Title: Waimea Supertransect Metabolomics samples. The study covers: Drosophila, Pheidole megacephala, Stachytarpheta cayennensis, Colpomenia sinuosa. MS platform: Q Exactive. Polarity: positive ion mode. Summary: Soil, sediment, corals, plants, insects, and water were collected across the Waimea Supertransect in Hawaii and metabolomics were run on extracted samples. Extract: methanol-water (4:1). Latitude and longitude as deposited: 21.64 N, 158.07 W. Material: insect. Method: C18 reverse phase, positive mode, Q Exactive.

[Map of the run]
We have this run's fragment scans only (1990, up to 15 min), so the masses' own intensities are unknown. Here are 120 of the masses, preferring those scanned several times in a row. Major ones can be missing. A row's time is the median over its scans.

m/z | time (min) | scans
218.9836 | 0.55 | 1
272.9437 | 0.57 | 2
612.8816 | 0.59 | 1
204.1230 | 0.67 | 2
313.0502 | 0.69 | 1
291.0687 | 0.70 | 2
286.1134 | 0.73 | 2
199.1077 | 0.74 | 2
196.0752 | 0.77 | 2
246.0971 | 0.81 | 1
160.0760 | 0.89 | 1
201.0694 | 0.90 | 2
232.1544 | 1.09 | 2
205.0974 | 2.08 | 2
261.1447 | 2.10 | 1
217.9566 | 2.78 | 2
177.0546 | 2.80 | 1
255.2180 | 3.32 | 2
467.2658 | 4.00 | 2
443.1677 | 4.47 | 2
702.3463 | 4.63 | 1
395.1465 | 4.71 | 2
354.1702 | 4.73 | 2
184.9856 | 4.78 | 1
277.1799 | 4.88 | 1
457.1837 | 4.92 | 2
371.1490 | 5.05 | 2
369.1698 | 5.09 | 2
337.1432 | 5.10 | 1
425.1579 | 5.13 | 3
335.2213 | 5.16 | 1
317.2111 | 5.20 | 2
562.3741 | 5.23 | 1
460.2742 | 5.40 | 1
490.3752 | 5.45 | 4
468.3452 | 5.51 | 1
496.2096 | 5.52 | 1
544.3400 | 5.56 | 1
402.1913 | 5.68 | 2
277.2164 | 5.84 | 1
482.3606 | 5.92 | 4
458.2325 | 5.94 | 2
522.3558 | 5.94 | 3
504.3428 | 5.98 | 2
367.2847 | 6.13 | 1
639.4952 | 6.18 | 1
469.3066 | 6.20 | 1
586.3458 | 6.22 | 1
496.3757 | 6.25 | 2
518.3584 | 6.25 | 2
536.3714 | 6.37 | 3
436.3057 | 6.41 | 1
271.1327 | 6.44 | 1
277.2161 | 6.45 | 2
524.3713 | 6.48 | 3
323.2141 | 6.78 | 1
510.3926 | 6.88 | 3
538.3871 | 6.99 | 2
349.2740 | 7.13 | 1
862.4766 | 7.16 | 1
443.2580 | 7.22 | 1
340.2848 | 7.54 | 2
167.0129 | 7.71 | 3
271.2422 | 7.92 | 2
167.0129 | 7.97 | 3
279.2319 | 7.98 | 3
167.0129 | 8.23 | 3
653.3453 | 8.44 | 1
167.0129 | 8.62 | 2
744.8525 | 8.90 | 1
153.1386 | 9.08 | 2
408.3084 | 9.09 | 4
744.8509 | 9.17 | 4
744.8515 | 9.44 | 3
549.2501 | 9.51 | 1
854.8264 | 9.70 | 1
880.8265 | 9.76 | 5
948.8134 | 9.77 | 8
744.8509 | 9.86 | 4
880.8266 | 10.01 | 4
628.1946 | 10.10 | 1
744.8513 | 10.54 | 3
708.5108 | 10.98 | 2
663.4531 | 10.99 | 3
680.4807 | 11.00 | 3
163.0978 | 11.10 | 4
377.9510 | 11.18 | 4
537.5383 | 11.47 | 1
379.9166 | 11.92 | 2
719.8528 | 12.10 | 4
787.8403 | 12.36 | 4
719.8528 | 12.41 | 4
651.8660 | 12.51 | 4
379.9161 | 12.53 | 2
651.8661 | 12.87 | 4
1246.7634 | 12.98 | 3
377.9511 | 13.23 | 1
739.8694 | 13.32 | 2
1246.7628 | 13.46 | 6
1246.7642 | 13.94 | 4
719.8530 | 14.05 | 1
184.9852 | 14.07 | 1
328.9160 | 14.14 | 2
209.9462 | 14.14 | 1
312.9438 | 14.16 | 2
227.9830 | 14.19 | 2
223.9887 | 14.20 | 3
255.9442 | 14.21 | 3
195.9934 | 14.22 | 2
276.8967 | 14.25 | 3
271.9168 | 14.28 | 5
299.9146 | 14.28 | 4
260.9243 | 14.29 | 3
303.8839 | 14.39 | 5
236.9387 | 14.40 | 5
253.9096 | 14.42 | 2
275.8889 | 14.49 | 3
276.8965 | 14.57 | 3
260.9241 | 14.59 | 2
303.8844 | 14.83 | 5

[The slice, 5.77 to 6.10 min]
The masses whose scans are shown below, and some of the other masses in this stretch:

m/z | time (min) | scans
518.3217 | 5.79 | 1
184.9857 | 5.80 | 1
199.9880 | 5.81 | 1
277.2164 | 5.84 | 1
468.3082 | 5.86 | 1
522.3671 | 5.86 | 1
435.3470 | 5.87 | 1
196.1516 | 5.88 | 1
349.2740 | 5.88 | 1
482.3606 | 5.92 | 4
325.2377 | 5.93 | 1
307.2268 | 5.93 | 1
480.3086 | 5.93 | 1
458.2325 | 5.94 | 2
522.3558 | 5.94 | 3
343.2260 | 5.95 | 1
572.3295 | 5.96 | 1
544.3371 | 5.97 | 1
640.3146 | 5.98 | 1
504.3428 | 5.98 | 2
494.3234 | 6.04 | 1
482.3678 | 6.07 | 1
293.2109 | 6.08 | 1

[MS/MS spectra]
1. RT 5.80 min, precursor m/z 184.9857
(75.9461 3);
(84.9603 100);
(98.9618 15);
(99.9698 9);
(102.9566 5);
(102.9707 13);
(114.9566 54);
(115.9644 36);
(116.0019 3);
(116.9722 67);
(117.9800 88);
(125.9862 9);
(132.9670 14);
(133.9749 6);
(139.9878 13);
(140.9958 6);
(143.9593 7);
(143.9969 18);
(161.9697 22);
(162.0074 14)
Reads as inorganic or metal-containing ion.

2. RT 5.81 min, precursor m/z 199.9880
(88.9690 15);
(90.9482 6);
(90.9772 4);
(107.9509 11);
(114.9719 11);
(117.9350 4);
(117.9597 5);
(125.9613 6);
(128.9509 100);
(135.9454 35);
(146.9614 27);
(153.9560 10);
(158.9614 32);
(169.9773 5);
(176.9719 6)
Reads as inorganic or metal-containing ion.

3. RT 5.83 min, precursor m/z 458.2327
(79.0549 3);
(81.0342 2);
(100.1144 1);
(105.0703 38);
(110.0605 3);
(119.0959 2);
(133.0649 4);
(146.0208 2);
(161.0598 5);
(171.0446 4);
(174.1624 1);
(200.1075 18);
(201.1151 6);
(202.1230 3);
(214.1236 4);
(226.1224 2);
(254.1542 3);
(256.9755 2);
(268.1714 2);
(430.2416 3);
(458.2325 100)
Ranked ion formulas (unconfirmed): C29H32NO4+ 0.85. Assuming C29H32NO4+: peaks explained: 254.1542 C17H20NO+, 226.1224 C15H16NO+, 214.1236 C14H16NO+, 202.1230 C13H16NO+, 200.1075 C13H14NO+, 171.0446 C11H7O2+, 161.0598 C10H9O2+, 133.0649 C9H9O+, 110.0605 C6H8NO+, 105.0703 C8H9+, 81.0342 C5H5O+, 79.0549 C6H7+. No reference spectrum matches.

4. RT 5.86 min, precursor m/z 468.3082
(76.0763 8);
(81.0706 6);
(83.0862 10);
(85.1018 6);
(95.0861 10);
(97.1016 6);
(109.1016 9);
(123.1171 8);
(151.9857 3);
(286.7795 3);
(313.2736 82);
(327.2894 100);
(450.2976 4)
lysophosphatidylethanolamine; LPE 17:0; C22H46NO7P; [M+H]+.
Annotated peaks:
450.2976 C22H45NO6P+ (H2O lost)
327.2894 C20H39O3+ (C2H8NO4P lost)
313.2736 C19H37O3+ (C3H10NO4P lost)
123.1171 C9H15+
109.1016 C8H13+
97.1016 C7H13+
95.0861 C7H11+
85.1018 C6H13+
83.0862 C6H11+
81.0706 C6H9+
76.0763 C3H10NO+

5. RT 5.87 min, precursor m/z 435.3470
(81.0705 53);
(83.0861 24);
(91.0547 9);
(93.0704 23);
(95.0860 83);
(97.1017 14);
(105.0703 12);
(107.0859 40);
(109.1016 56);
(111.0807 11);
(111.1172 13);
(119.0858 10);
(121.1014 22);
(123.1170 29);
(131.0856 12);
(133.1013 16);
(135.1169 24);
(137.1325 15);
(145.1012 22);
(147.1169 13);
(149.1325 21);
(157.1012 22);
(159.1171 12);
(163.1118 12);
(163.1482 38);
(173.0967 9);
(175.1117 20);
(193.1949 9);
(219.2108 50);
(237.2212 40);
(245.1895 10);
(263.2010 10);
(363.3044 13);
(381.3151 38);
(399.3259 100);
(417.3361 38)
The ion is C27H47O4+.
Annotated peaks:
417.3361 C27H45O3+ (H2O lost)
399.3259 C27H43O2+ (2 H2O lost)
381.3151 C27H41O+ (3 H2O lost)
363.3044 C27H39+
263.2010 C17H27O2+ (C10H20O2 lost)
237.2212 C16H29O+ (C11H18O3 lost)
219.2108 C16H27+
193.1949 C14H25+
175.1117 C12H15O+
173.0967 C12H13O+
163.1482 C12H19+
163.1118 C11H15O+
159.1171 C12H15+
157.1012 C12H13+
149.1325 C11H17+
147.1169 C11H15+
145.1012 C11H13+
137.1325 C10H17+
135.1169 C10H15+
133.1013 C10H13+
131.0856 C10H11+
123.1170 C9H15+
121.1014 C9H13+
119.0858 C9H11+
111.1172 C8H15+
111.0807 C7H11O+
109.1016 C8H13+
107.0859 C8H11+
105.0703 C8H9+
97.1017 C7H13+
95.0860 C7H11+
93.0704 C7H9+
91.0547 C7H7+
83.0861 C6H11+
81.0705 C6H9+
Possible structures for C27H46O4 [M+H]+ (probability):
CC(C)CCCC(C)C1CCC(C2=CC(O)C3CC(O)CCC3(C)C2=O)C1(C)CCO: 20%
cholest-7-en-3beta,5alpha,6alpha,9alpha-tetrol, CC(C)CCCC(C)C1CCC2C3=CC(O)C4(O)CC(O)CCC4(C)C3(O)CCC21C: 5%
none of these: 75%

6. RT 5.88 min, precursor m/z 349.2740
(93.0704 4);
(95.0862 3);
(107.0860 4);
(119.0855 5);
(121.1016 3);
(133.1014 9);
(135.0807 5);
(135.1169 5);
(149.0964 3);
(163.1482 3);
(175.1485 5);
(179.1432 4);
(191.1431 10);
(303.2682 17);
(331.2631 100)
The ion is C22H37O3+.
Annotated peaks:
331.2631 C22H35O2+ (H2O lost)
303.2682 C21H35O+ (CH2O2 lost)
191.1431 C13H19O+ (C9H18O2 lost)
175.1485 C13H19+ (C9H18O3 lost)
135.1169 C10H15+
135.0807 C9H11O+
133.1014 C10H13+
119.0855 C9H11+
107.0860 C8H11+
Possible structures for C22H36O3 [M+H]+ (probability):
CC=Cc1oc(CCCCCCCCCCCCC(=O)O)c(C)c1C (in silico): 6%
CCCC=Cc1oc(CCCCCCCCCCC(=O)O)c(C)c1C: 6%
none of these: 88%

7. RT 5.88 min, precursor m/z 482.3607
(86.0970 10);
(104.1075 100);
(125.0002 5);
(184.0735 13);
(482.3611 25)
Probably LPC O-16:0, C24H52NO6P, as [M+H]+.
Annotated peaks:
482.3611 precursor
184.0735 C5H15NO4P+
125.0002 C2H6O4P+
104.1075 C5H14NO+
86.0970 C5H12N+

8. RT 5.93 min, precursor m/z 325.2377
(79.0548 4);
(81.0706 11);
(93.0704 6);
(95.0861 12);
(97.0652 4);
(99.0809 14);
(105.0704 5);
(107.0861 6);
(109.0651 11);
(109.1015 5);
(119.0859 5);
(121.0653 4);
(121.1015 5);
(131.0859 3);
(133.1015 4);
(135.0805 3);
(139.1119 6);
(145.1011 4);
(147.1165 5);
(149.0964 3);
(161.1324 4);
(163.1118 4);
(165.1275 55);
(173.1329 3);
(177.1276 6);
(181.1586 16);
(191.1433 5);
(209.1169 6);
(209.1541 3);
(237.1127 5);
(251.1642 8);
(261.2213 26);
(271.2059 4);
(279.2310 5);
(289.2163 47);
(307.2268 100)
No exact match. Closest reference: FA 18:2;O ([M+H]+ 297.2424), shifted by +27.9949 (+CO). Formula C19H32O4, [M+H]+. The formula is firmer than the structure.
Annotated peaks:
307.2268 C19H31O3+ (H2O lost)
289.2163 C19H29O2+ (2 H2O lost)
271.2059 C19H27O+ (3 H2O lost)
261.2213 C18H29O+ (CH2O2 + H2O lost)
251.1642 C15H23O3+ (C4H10O lost)
209.1541 C13H21O2+ (C6H12O2 lost)
191.1433 C13H19O+ (C6H14O3 lost)
181.1586 C12H21O+ (C7H12O3 lost)
177.1276 C12H17O+ (C7H16O3 lost)
173.1329 C13H17+
165.1275 C11H17O+ (C8H16O3 lost)
163.1118 C11H15O+ (C8H18O3 lost)
161.1324 C12H17+ (C7H16O4 lost)
149.0964 C10H13O+ (C9H20O3 lost)
147.1165 C11H15+ (C8H18O4 lost)
145.1011 C11H13+
139.1119 C9H15O+ (C10H18O3 lost)
135.0805 C9H11O+ (C10H22O3 lost)
133.1015 C10H13+ (C9H20O4 lost)
131.0859 C10H11+
121.1015 C9H13+
121.0653 C8H9O+
119.0859 C9H11+
109.1015 C8H13+
109.0651 C7H9O+
107.0861 C8H11+
105.0704 C8H9+
99.0809 C6H11O+
95.0861 C7H11+
93.0704 C7H9+
81.0706 C6H9+
79.0548 C6H7+

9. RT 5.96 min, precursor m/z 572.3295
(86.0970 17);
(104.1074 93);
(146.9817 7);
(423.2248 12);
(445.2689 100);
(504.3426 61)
Formula: undetermined. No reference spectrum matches.

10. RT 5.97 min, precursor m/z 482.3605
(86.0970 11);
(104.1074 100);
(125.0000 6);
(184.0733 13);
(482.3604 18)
Probably LPC O-16:0, C24H52NO6P, as [M+H]+.
Annotated peaks:
482.3604 precursor
184.0733 C5H15NO4P+
125.0000 C2H6O4P+
104.1074 C5H14NO+
86.0970 C5H12N+

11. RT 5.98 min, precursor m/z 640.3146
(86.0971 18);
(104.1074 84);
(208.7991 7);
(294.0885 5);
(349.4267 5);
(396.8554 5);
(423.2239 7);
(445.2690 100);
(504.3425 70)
Formula: undetermined. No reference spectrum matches.

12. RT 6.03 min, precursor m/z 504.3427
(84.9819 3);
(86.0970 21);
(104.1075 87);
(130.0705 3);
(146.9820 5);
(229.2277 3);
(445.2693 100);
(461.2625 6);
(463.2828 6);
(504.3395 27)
Appears at about the same time as scan 7, and together they fit one molecule, C24H52NO6P, as [M+H]+ there and [M+Na]+ here. Tentatively the lipid LPC O-16:0 (C24H52NO6P, [M+Na]+).
Annotated peaks:
504.3395 precursor
445.2693 C21H43NaO6P+ (C3H9N lost)
146.9820 C2H5NaO4P+
104.1075 C5H14NO+
86.0970 C5H12N+

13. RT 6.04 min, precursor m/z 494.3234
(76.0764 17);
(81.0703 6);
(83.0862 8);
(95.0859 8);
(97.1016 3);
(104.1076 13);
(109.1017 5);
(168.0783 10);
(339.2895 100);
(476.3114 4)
Ion C24H49NO7P+, likely [M+H]+ of C24H48NO7P; structure open.
Annotated peaks:
339.2895 C21H39O3+ (C3H10NO4P lost)
168.0783 C5H15NO3P+
109.1017 C8H13+
104.1076 C5H14NO+
95.0859 C7H11+
83.0862 C6H11+
81.0703 C6H9+
76.0764 C3H10NO+
Possible structures for C24H48NO7P [M+H]+ (probability):
CCCCCCCCC=CCCCCCCCC(=O)OCC(O)COP(=O)(O)OCCNC (in silico): 14%
CCCCCCCCC=CCCCCCCCC(=O)OC(CO)COP(=O)(O)OCCNC (in silico): 8%
none of these: 78%

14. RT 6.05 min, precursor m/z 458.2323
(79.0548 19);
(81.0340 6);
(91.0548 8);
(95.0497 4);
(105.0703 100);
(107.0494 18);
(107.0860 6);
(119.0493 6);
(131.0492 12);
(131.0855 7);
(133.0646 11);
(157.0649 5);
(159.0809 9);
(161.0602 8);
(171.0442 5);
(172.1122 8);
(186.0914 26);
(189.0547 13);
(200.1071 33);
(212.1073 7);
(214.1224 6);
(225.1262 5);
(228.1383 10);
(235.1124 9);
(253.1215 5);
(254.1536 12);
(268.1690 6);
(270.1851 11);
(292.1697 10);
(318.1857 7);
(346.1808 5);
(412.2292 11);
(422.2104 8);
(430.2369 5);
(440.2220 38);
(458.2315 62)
Ion C29H32NO4+, likely [M+H]+ of C29H31NO4; structure open.
Annotated peaks:
458.2315 precursor
440.2220 C29H30NO3+ (H2O lost)
412.2292 C28H30NO2+ (CH2O2 lost)
346.1808 C23H24NO2+ (C6H8O2 lost)
318.1857 C22H24NO+ (C7H8O3 lost)
292.1697 C20H22NO+ (C9H10O3 lost)
270.1851 C18H24NO+ (C11H8O3 lost)
254.1536 C17H20NO+
235.1124 C17H15O+
228.1383 C15H18NO+
214.1224 C14H16NO+
212.1073 C14H14NO+
200.1071 C13H14NO+
189.0547 C11H9O3+
186.0914 C12H12NO+
172.1122 C12H14N+
171.0442 C11H7O2+
161.0602 C10H9O2+
159.0809 C11H11O+
157.0649 C11H9O+
133.0646 C9H9O+
131.0855 C10H11+
131.0492 C9H7O+
119.0493 C8H7O+
107.0860 C8H11+
107.0494 C7H7O+
105.0703 C8H9+
95.0497 C6H7O+
91.0548 C7H7+
81.0340 C5H5O+
79.0548 C6H7+

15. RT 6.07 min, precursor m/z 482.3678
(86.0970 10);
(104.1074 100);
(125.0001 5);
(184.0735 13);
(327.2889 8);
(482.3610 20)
Ranked ion formulas (unconfirmed): C24H52NO8+ 0.18. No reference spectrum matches.

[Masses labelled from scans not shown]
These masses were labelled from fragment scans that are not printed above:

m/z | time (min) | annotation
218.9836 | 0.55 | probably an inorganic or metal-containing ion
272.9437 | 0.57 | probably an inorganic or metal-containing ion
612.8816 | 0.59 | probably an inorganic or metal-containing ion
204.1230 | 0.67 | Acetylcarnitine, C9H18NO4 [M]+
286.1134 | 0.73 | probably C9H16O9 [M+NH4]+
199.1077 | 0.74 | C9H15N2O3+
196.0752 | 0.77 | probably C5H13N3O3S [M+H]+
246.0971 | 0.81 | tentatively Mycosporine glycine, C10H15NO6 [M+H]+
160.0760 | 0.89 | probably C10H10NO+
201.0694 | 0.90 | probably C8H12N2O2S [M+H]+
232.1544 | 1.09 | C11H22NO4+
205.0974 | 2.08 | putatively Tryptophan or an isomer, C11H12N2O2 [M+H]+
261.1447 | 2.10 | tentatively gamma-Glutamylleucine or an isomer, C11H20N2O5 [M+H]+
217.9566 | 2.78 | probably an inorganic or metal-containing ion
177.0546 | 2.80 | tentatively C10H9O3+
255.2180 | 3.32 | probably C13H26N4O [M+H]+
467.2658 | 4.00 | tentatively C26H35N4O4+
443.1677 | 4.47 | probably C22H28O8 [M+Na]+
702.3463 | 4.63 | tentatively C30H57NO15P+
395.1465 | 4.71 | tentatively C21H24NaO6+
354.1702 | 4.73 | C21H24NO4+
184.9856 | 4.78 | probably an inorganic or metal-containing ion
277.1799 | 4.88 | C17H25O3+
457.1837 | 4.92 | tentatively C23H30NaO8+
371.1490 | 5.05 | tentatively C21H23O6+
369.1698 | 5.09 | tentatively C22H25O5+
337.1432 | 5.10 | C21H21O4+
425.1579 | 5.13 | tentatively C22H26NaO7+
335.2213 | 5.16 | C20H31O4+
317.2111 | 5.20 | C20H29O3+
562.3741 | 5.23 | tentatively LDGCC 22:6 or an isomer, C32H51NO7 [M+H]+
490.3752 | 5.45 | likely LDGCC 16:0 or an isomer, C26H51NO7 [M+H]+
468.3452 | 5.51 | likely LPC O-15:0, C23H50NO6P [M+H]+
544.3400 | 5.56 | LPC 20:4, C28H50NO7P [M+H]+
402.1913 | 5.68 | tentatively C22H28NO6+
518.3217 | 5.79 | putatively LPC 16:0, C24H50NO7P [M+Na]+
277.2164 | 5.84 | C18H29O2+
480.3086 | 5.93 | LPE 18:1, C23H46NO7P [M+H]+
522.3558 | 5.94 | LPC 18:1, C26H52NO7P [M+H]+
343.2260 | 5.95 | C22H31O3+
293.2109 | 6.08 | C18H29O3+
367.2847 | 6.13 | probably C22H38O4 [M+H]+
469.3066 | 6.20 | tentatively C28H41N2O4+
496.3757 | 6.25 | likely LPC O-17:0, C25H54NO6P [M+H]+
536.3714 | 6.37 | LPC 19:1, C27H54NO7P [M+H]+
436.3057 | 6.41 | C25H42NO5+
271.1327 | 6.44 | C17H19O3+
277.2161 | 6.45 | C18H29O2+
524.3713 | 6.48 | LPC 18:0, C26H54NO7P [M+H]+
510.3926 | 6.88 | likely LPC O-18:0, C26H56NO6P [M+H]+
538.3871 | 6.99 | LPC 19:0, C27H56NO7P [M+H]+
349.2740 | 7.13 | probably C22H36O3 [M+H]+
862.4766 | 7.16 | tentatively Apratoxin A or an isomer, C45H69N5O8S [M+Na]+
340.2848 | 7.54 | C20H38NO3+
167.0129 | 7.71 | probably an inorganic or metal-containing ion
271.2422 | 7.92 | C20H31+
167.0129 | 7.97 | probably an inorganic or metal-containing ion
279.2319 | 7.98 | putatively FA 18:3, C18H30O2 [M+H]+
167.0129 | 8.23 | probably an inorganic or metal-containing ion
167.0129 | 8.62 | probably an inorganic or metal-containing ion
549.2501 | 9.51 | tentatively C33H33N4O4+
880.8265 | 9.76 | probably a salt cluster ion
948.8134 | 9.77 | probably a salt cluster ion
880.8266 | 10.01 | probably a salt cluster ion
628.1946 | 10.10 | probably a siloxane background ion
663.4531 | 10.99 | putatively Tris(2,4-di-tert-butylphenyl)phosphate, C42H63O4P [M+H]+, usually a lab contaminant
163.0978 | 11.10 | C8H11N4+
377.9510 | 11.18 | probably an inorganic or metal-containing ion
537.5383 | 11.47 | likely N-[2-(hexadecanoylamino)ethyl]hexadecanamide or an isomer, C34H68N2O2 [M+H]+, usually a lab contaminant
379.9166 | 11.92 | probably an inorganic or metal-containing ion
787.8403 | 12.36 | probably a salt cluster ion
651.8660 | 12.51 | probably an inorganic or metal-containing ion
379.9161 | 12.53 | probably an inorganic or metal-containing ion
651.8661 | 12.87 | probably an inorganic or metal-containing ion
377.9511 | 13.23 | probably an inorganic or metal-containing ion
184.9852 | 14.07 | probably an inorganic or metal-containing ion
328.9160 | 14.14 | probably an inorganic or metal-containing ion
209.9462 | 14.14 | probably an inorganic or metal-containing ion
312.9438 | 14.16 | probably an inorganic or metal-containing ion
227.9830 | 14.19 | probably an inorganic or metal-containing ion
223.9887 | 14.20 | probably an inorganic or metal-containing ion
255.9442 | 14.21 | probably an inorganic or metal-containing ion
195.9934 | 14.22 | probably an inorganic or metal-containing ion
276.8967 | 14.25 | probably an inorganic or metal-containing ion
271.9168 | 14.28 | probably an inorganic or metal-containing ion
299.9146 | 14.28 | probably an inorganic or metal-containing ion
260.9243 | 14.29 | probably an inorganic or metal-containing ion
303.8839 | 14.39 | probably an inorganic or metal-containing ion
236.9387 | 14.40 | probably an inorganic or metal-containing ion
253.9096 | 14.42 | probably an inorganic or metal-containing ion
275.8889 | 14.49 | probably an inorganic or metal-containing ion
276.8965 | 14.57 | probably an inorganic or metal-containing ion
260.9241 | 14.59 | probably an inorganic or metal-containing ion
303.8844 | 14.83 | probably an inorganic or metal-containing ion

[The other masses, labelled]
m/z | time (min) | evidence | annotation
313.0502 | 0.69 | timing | probably [M+2Na-H]+ of the molecule that gives 286.1134 (C9H16O9)
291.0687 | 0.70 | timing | probably [M+Na]+ of the molecule that gives 286.1134 (C9H16O9)
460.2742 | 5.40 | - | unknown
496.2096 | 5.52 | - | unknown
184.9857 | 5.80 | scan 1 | probably an inorganic or metal-containing ion
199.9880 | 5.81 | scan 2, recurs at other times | probably an inorganic or metal-containing ion (perhaps background, or a peak's tail)
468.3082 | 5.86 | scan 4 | LPE 17:0, C22H46NO7P [M+H]+
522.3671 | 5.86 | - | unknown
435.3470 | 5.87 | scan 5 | C27H47O4+
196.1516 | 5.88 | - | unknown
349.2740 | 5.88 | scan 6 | C22H37O3+
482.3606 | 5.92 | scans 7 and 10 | likely LPC O-16:0, C24H52NO6P [M+H]+
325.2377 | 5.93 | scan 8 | probably C19H32O4 [M+H]+
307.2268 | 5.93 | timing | probably [M+H-H2O]+ of the molecule that gives 325.2377 (C19H32O4)
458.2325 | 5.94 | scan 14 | probably C29H31NO4 [M+H]+
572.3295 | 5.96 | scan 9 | unknown
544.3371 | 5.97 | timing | probably [M+Na]+ of the molecule that gives 522.3558 (LPC 18:1)
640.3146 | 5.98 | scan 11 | unknown
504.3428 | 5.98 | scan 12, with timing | probably [M+Na]+ of the molecule that gives 482.3606 (likely LPC O-16:0)
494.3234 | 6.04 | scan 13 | probably C24H48NO7P [M+H]+
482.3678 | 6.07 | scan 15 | unknown
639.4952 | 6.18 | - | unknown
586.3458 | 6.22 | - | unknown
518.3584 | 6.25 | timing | probably [M+Na]+ of the molecule that gives 496.3757 (likely LPC O-17:0)
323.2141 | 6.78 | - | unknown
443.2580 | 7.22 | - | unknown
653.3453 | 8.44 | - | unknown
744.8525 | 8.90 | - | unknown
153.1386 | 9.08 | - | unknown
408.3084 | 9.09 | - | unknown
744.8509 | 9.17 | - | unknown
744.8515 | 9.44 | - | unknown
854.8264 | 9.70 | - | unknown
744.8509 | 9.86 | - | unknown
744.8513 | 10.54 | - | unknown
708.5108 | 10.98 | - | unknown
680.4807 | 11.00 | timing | probably [M+NH4]+ of the molecule that gives 663.4531 (putatively Tris(2,4-di-tert-butylphenyl)phosphate), usually a lab contaminant
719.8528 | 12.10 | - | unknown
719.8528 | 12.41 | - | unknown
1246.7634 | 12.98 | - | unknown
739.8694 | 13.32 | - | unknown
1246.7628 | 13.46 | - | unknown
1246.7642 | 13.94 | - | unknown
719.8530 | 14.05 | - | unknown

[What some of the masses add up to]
- At 0.73 min, 3 masses probably come from one molecule, C9H16O9: 286.1134 [M+NH4]+, 291.0687 [M+Na]+ and 313.0502 [M+2Na-H]+.
- At 5.92 min, 2 masses probably come from one molecule, likely LPC O-16:0 (C24H52NO6P): 482.3606 [M+H]+ and 504.3428 [M+Na]+.
- At 5.93 min, 2 masses probably come from one molecule, C19H32O4: 325.2377 [M+H]+ and 307.2268 [M+H-H2O]+.
- At 5.94 min, 2 masses probably come from one molecule, LPC 18:1 (C26H52NO7P): 522.3558 [M+H]+ and 544.3371 [M+Na]+.
- At 6.25 min, 2 masses probably come from one molecule, likely LPC O-17:0 (C25H54NO6P): 496.3757 [M+H]+ and 518.3584 [M+Na]+.
- At 10.99 min, 2 masses probably come from one molecule, putatively Tris(2,4-di-tert-butylphenyl)phosphate (C42H63O4P), usually a lab contaminant: 663.4531 [M+H]+ and 680.4807 [M+NH4]+.